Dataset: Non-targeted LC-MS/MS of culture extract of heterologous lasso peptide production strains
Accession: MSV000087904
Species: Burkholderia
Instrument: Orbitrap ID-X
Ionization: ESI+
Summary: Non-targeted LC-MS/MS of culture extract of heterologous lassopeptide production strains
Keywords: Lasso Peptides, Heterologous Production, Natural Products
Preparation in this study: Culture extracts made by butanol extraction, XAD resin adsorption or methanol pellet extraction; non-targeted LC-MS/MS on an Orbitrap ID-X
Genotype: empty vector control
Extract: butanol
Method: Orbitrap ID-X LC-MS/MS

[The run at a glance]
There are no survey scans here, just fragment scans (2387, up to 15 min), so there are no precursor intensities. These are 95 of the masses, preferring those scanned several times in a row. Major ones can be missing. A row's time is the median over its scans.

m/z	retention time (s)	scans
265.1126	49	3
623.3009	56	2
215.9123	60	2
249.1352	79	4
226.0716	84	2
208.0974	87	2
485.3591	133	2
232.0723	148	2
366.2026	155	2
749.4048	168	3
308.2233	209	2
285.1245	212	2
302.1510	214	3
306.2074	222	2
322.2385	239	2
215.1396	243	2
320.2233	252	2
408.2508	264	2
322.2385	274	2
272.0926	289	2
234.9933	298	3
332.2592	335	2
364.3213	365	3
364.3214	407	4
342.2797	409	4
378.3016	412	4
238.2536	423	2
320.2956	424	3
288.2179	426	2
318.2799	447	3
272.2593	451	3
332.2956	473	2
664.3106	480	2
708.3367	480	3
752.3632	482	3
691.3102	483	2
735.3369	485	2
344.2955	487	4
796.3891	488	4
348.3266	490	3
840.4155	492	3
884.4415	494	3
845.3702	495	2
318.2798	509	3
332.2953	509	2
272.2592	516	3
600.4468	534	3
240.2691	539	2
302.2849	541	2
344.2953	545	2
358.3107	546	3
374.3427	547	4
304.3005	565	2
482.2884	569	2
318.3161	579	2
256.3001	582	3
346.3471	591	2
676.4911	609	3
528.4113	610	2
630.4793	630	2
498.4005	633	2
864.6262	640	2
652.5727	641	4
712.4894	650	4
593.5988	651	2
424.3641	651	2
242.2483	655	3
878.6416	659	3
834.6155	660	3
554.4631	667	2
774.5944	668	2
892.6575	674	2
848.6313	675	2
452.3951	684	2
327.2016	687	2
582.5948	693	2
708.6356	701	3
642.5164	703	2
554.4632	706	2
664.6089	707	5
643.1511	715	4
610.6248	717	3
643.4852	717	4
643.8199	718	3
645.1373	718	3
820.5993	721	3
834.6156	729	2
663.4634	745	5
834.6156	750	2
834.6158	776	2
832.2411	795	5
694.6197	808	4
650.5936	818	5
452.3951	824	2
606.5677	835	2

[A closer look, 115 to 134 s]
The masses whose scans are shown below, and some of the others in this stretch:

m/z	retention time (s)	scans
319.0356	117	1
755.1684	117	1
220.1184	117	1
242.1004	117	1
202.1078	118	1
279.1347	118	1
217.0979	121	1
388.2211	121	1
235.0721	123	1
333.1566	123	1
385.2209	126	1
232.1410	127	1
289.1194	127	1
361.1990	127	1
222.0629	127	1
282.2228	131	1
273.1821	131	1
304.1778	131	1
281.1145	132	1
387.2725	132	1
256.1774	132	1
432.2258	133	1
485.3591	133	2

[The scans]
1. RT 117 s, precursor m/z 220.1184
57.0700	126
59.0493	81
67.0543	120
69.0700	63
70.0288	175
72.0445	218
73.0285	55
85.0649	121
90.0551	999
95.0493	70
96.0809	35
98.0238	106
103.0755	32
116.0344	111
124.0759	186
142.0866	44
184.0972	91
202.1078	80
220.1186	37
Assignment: Neutral formula C9H17NO5 ([M+H]+); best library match pantothenic acid, SMILES CC(C)(CO)C(O)C(=O)NCCC(=O)O.
Annotated peaks:
m/z 220.1186 C9H18NO5+ (precursor)
m/z 202.1078 C9H16NO4+ (H2O lost)
m/z 184.0972 C9H14NO3+ (2 H2O lost)
m/z 142.0866 C7H12NO2+ (C2H6O3 lost)
m/z 124.0759 C7H10NO+
m/z 116.0344 C4H6NO3+
m/z 103.0755 C5H11O2+
m/z 98.0238 C4H4NO2+
m/z 96.0809 C6H10N+
m/z 95.0493 C6H7O+
m/z 90.0551 C3H8NO2+
m/z 85.0649 C5H9O+
m/z 73.0285 C3H5O2+
m/z 72.0445 C3H6NO+
m/z 70.0288 C3H4NO+
m/z 69.0700 C5H9+
m/z 67.0543 C5H7+
m/z 59.0493 C3H7O+
m/z 57.0700 C4H9+

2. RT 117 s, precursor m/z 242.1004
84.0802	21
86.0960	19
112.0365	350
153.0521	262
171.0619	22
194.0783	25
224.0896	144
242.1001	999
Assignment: Appears at about the same time as scan 1, and the two masses fit one molecule, C9H17NO5, as [M+H]+ there and [M+Na]+ here. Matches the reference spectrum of pantothenic acid. Formula C9H17NO5, ion [M+Na]+, structure O=C(O)CCNC(=O)C(O)C(C)(C)CO. Isomers are not excluded.
Annotated peaks:
m/z 242.1001 C9H17NNaO5+ (precursor)
m/z 224.0896 C9H15NNaO4+ (H2O lost)
m/z 194.0783 C8H13NNaO3+ (CH4O2 lost)
m/z 171.0619 C6H12NaO4+ (C3H5NO lost)
m/z 153.0521 C6H10NaO3+ (C3H7NO2 lost)
m/z 112.0365 C3H7NNaO2+

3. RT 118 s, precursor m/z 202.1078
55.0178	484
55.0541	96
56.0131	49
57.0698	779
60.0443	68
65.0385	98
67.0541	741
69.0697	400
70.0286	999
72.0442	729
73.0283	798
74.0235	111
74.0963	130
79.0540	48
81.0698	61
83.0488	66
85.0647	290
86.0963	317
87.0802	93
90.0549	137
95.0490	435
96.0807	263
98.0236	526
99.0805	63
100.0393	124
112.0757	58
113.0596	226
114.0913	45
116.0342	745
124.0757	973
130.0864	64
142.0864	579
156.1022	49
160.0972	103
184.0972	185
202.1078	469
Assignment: Comes out with scan 1, and the two masses fit one molecule, C9H17NO5, as [M+H]+ there and [M+H-H2O]+ here. That would make the ion C9H16NO4+.
Annotated peaks:
m/z 202.1078 C9H16NO4+ (precursor)
m/z 184.0972 C9H14NO3+ (H2O lost)
m/z 160.0972 C7H14NO3+ (C2H2O lost)
m/z 156.1022 C8H14NO2+ (CH2O2 lost)
m/z 142.0864 C7H12NO2+ (C2H4O2 lost)
m/z 130.0864 C6H12NO2+ (C3H4O2 lost)
m/z 124.0757 C7H10NO+ (C2H6O3 lost)
m/z 116.0342 C4H6NO3+ (C5H10O lost)
m/z 114.0913 C6H12NO+ (C3H4O3 lost)
m/z 113.0596 C6H9O2+ (C3H7NO2 lost)
m/z 112.0757 C6H10NO+ (C3H6O3 lost)
m/z 100.0393 C4H6NO2+
m/z 99.0805 C6H11O+
m/z 98.0236 C4H4NO2+
m/z 96.0807 C6H10N+
m/z 95.0490 C6H7O+
m/z 90.0549 C3H8NO2+
m/z 87.0802 C5H11O+
m/z 86.0963 C5H12N+
m/z 85.0647 C5H9O+
m/z 83.0488 C5H7O+
m/z 81.0698 C6H9+
m/z 79.0540 C6H7+
m/z 74.0963 C4H12N+
m/z 74.0235 C2H4NO2+
m/z 73.0283 C3H5O2+
m/z 72.0442 C3H6NO+
m/z 70.0286 C3H4NO+
m/z 69.0697 C5H9+
m/z 67.0541 C5H7+
m/z 65.0385 C5H5+
m/z 60.0443 C2H6NO+
m/z 57.0698 C4H9+
m/z 56.0131 C2H2NO+
m/z 55.0541 C4H7+
m/z 55.0178 C3H3O+

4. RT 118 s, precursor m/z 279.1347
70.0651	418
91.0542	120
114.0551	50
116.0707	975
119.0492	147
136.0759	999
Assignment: [M+H]+, C14H18N2O4, NC(Cc1ccc(O)cc1)C(=O)N1CCCC1C(=O)O, tyrosyl-proline [level 2] A positional isomer or stereoisomer could give the same spectrum.
Annotated peaks:
m/z 136.0759 C8H10NO+ tyrosine immonium
m/z 119.0492 C8H7O+
m/z 116.0707 C5H10NO2+
m/z 114.0551 C5H8NO2+
m/z 91.0542 C7H7+ benzyl/tropylium
m/z 70.0651 C4H8N+ pyrrolinium (proline/pyrrolidine immonium)

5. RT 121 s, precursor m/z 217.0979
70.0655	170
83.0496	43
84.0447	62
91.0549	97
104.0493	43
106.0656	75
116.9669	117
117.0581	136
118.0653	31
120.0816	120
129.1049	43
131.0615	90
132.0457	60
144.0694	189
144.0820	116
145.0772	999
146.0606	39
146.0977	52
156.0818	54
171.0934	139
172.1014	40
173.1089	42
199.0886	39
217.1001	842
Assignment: Low-mass fragments fit 106.0656 C7H8N+, 84.0447 C4H6NO+, 70.0655 C4H8N+. No confident formula. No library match.

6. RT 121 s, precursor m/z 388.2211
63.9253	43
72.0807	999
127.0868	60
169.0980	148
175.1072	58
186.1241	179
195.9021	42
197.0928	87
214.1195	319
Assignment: Low-mass fragments fit 127.0868 C6H11N2O+, 72.0807 C4H10N+. No confident formula. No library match.

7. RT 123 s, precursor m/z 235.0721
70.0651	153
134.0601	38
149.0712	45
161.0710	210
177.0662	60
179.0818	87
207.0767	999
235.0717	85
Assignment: Best ion formula, uncertain: C11H11N2O4+. (p = 0.51).
Annotated peaks:
m/z 235.0717 C11H11N2O4+ (precursor)
m/z 207.0767 C10H11N2O3+ (CO lost)
m/z 179.0818 C9H11N2O2+ (C2O2 lost)
m/z 177.0662 C9H9N2O2+ (C2H2O2 lost)
m/z 161.0710 C9H9N2O+ (C2H2O3 lost)
m/z 149.0712 C8H9N2O+ (C3H2O3 lost)

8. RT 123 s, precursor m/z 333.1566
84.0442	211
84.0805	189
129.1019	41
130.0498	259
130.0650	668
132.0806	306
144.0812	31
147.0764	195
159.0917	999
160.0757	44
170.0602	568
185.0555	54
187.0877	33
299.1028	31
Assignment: [M+H]+ of C16H20N4O4; a weak lead is tryptophylglutamine, NC(=O)CCC(NC(=O)C(N)Cc1c[nH]c2ccccc12)C(=O)O or something close to it. (p = 0.53).
Annotated peaks:
m/z 185.0555 C7H9N2O4+
m/z 170.0602 C11H8NO+
m/z 160.0757 C10H10NO+
m/z 159.0917 C10H11N2+
m/z 147.0764 C5H11N2O3+
m/z 132.0806 C9H10N+
m/z 130.0650 C9H8N+
m/z 130.0498 C5H8NO3+
m/z 129.1019 C6H13N2O+
m/z 84.0805 C5H10N+
m/z 84.0442 C4H6NO+

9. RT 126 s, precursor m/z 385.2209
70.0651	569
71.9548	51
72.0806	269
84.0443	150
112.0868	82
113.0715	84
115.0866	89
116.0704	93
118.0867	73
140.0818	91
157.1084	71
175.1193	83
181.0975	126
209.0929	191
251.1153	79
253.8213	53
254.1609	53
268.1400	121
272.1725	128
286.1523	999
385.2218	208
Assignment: Low-mass fragments fit 157.1084 C6H13N4O+, 140.0818 C6H10N3O+, 118.0867 C5H12NO2+, 116.0704 C5H10NO2+, 115.0866 C5H11N2O+, 113.0715 C5H9N2O+, 112.0868 C5H10N3+, 84.0443 C4H6NO+, 72.0806 C4H10N+, 70.0651 C4H8N+. No confident formula. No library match.

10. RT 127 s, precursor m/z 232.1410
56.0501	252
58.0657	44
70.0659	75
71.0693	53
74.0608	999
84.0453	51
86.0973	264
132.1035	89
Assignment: Best ion formula, uncertain: C8H18N5O3+. (p = 0.58).
Annotated peaks:
m/z 86.0973 C5H12N+
m/z 84.0453 C4H6NO+
m/z 74.0608 C3H8NO+
m/z 70.0659 C4H8N+
m/z 58.0657 C3H8N+
m/z 56.0501 C3H6N+

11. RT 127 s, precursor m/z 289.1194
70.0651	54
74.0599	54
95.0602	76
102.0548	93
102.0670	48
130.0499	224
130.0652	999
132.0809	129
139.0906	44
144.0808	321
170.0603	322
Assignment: Best ion formula, uncertain: C15H17N2O4+. (p = 0.81).
Annotated peaks:
m/z 170.0603 C11H8NO+
m/z 144.0808 C10H10N+
m/z 132.0809 C9H10N+
m/z 130.0652 C9H8N+
m/z 130.0499 C5H8NO3+
m/z 102.0548 C4H8NO2+
m/z 95.0602 C5H7N2+
m/z 74.0599 C3H8NO+
m/z 70.0651 C4H8N+

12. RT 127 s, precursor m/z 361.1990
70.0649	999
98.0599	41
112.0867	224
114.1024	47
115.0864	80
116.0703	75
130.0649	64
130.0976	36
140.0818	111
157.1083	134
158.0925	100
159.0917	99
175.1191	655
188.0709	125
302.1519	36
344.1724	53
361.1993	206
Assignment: Likely formula C17H24N6O3 ([M+H]+, ion C17H25N6O3+). (p = 0.96). Likely class: Carboxylic acids and derivatives.
Ranked candidates for C17H24N6O3 [M+H]+:
N=C(N)NCCCC(N)C(=O)NC(Cc1c[nH]c2ccccc12)C(=O)O: 19%
other: 81%
Annotated peaks:
m/z 361.1993 C17H25N6O3+ (precursor)
m/z 344.1724 C17H22N5O3+ (NH3 lost)
m/z 188.0709 C11H10NO2+
m/z 175.1191 C6H15N4O2+
m/z 159.0917 C10H11N2+
m/z 158.0925 C6H12N3O2+
m/z 157.1083 C6H13N4O+
m/z 140.0818 C6H10N3O+
m/z 130.0649 C9H8N+
m/z 116.0703 C5H10NO2+
m/z 115.0864 C5H11N2O+
m/z 114.1024 C5H12N3+
m/z 112.0867 C5H10N3+
m/z 98.0599 C5H8NO+
m/z 70.0649 C4H8N+

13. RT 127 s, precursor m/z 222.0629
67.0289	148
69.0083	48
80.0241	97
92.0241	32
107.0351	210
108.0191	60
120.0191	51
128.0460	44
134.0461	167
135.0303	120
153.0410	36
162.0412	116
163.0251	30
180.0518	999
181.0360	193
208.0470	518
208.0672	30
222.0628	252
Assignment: [M+H]+ of C8H7N5O3; a weak lead is COC(=O)c1cnc2nc(N)[nH]c(=O)c2n1 or something close to it. (p = 0.51).
Ranked candidates for C8H7N5O3 [M+H]+:
COC(=O)c1cnc2nc(N)[nH]c(=O)c2n1: 33%
other: 67%
Annotated peaks:
m/z 222.0628 C8H8N5O3+ (precursor)
m/z 208.0470 C7H6N5O3+ (CH2 lost)
m/z 181.0360 C6H5N4O3+ (C2H3N lost)
m/z 180.0518 C6H6N5O2+ (C2H2O lost)
m/z 162.0412 C6H4N5O+ (C2H4O2 lost)
m/z 135.0303 C5H3N4O+ (C3H5NO2 lost)
m/z 134.0461 C5H4N5+ (C3H4O3 lost)
m/z 128.0460 C4H6N3O2+ (C4H2N2O lost)
m/z 108.0191 C4H2N3O+
m/z 107.0351 C4H3N4+
m/z 80.0241 C3H2N3+
m/z 69.0083 C2HN2O+
m/z 67.0289 C3H3N2+

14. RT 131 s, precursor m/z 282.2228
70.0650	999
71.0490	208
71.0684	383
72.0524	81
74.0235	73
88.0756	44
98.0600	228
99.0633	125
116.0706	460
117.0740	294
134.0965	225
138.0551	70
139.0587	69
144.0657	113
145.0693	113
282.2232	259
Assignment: Best ion formula, uncertain: C20H28N+. A better scan would help confirm this. Much of the strong signal is not assigned to this ion.

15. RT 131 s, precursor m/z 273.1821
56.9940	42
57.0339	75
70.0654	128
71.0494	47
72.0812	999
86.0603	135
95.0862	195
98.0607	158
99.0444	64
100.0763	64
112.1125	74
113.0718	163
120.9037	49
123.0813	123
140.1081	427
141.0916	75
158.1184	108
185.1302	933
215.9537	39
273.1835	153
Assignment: Low-mass fragments fit 112.1125 C7H14N+, 99.0444 C5H7O2+, 86.0603 C4H8NO+, 72.0812 C4H10N+, 70.0654 C4H8N+, 57.0339 C3H5O+. No confident formula. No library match.

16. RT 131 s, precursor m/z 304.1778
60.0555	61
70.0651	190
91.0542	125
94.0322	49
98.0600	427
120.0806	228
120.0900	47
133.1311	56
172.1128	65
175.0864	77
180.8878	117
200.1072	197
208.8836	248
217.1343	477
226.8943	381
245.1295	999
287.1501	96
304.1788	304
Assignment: Ion formula C15H22N5O2+; adduct and structure open.

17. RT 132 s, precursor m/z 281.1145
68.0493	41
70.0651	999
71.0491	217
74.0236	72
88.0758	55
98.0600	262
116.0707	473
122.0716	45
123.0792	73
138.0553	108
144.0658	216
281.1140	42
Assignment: Low-mass fragments fit 144.0658 C6H10NO3+, 138.0553 C7H8NO2+, 116.0707 C5H10NO2+, 98.0600 C5H8NO+, 88.0758 C4H10NO+, 74.0236 C2H4NO2+, 71.0491 C4H7O+, 70.0651 C4H8N+. Ranked ion formulas (unconfirmed): C13H17N2O5+ 0.19. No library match.

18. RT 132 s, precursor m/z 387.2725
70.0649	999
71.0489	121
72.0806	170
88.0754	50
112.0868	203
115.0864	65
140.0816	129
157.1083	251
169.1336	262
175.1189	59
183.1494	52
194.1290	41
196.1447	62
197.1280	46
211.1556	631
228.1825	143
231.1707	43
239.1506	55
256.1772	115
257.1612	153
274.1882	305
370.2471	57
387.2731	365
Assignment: [M+H]+ of C17H34N6O4; a weak lead is Arg-Val-Ile, CCC(C)C(NC(=O)C(NC(=O)C(N)CCCN=C(N)N)C(C)C)C(=O)O or something close to it. (p = 0.51).
Ranked candidates for C17H34N6O4 [M+H]+:
Arg-Val-Ile, CCC(C)C(NC(=O)C(NC(=O)C(N)CCCN=C(N)N)C(C)C)C(=O)O: 17%
Arg-Val-Leu, CC(C)CC(NC(=O)C(NC(=O)C(N)CCCN=C(N)N)C(C)C)C(=O)O: 5%
other: 78%
Annotated peaks:
m/z 387.2731 C17H35N6O4+ (precursor)
m/z 257.1612 C11H21N4O3+
m/z 256.1772 C11H22N5O2+
m/z 239.1506 C11H19N4O2+
m/z 231.1707 C11H23N2O3+
m/z 228.1825 C10H22N5O+
m/z 211.1556 C10H19N4O+
m/z 197.1280 C10H17N2O2+
m/z 196.1447 C10H18N3O+
m/z 194.1290 C10H16N3O+
m/z 183.1494 C10H19N2O+
m/z 175.1189 C6H15N4O2+
m/z 169.1336 C9H17N2O+
m/z 157.1083 C6H13N4O+
m/z 140.0816 C6H10N3O+
m/z 115.0864 C5H11N2O+
m/z 112.0868 C5H10N3+
m/z 88.0754 C4H10NO+
m/z 72.0806 C4H10N+
m/z 71.0489 C4H7O+
m/z 70.0649 C4H8N+

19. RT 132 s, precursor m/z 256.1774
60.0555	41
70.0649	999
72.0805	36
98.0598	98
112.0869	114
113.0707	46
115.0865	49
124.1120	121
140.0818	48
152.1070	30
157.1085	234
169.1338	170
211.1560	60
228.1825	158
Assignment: Best ion formula, uncertain: C11H22N5O2+. The call may need more than this one scan. (p = 0.80).
Ranked candidates for C11H21N5O2 [M+H]+:
NC(N)=NCCCCNC(=O)C1CCCN1C=O: 24%
other: 76%
Annotated peaks:
m/z 228.1825 C10H22N5O+ (CO lost)
m/z 211.1560 C10H19N4O+ (CH3NO lost)
m/z 169.1338 C9H17N2O+ (C2H5N3O lost)
m/z 157.1085 C6H13N4O+ (C5H9NO lost)
m/z 140.0818 C6H10N3O+
m/z 124.1120 C8H14N+
m/z 115.0865 C5H11N2O+
m/z 113.0707 C5H9N2O+
m/z 112.0869 C5H10N3+
m/z 98.0598 C5H8NO+
m/z 70.0649 C4H8N+

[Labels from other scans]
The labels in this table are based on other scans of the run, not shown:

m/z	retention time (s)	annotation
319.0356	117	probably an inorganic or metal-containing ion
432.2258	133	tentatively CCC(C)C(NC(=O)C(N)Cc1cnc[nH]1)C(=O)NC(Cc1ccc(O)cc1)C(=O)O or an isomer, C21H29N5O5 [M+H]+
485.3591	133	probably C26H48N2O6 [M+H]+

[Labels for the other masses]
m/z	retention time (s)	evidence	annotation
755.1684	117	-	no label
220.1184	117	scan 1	putatively pantothenic acid, C9H17NO5 [M+H]+
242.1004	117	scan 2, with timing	probably [M+Na]+ of the molecule that gives 220.1184 (putatively pantothenic acid)
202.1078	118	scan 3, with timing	probably [M+H-H2O]+ of the molecule that gives 220.1184 (putatively pantothenic acid)
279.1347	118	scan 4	putatively tyrosyl-proline, C14H18N2O4 [M+H]+
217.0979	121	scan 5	no label
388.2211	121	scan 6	no label
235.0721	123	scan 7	tentatively C11H11N2O4+
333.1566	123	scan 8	tentatively tryptophylglutamine or an isomer, C16H20N4O4 [M+H]+
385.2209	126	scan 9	no label
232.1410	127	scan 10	tentatively C8H18N5O3+
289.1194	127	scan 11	tentatively C15H17N2O4+
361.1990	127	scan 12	probably C17H24N6O3 [M+H]+
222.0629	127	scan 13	tentatively COC(=O)c1cnc2nc(N)[nH]c(=O)c2n1 or an isomer, C8H7N5O3 [M+H]+
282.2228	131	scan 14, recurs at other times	tentatively C20H28N+ (the spectrum may be mixed) (perhaps background, or a peak's tail)
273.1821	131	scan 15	no label
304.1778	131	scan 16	probably C15H22N5O2+
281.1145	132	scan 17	no label
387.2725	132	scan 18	tentatively Arg-Val-Ile or an isomer, C17H34N6O4 [M+H]+
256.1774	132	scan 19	tentatively C11H22N5O2+

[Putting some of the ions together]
- At 117 s, 3 masses probably come from one molecule, putatively pantothenic acid (C9H17NO5): 220.1184 [M+H]+, 242.1004 [M+Na]+ and 202.1078 [M+H-H2O]+.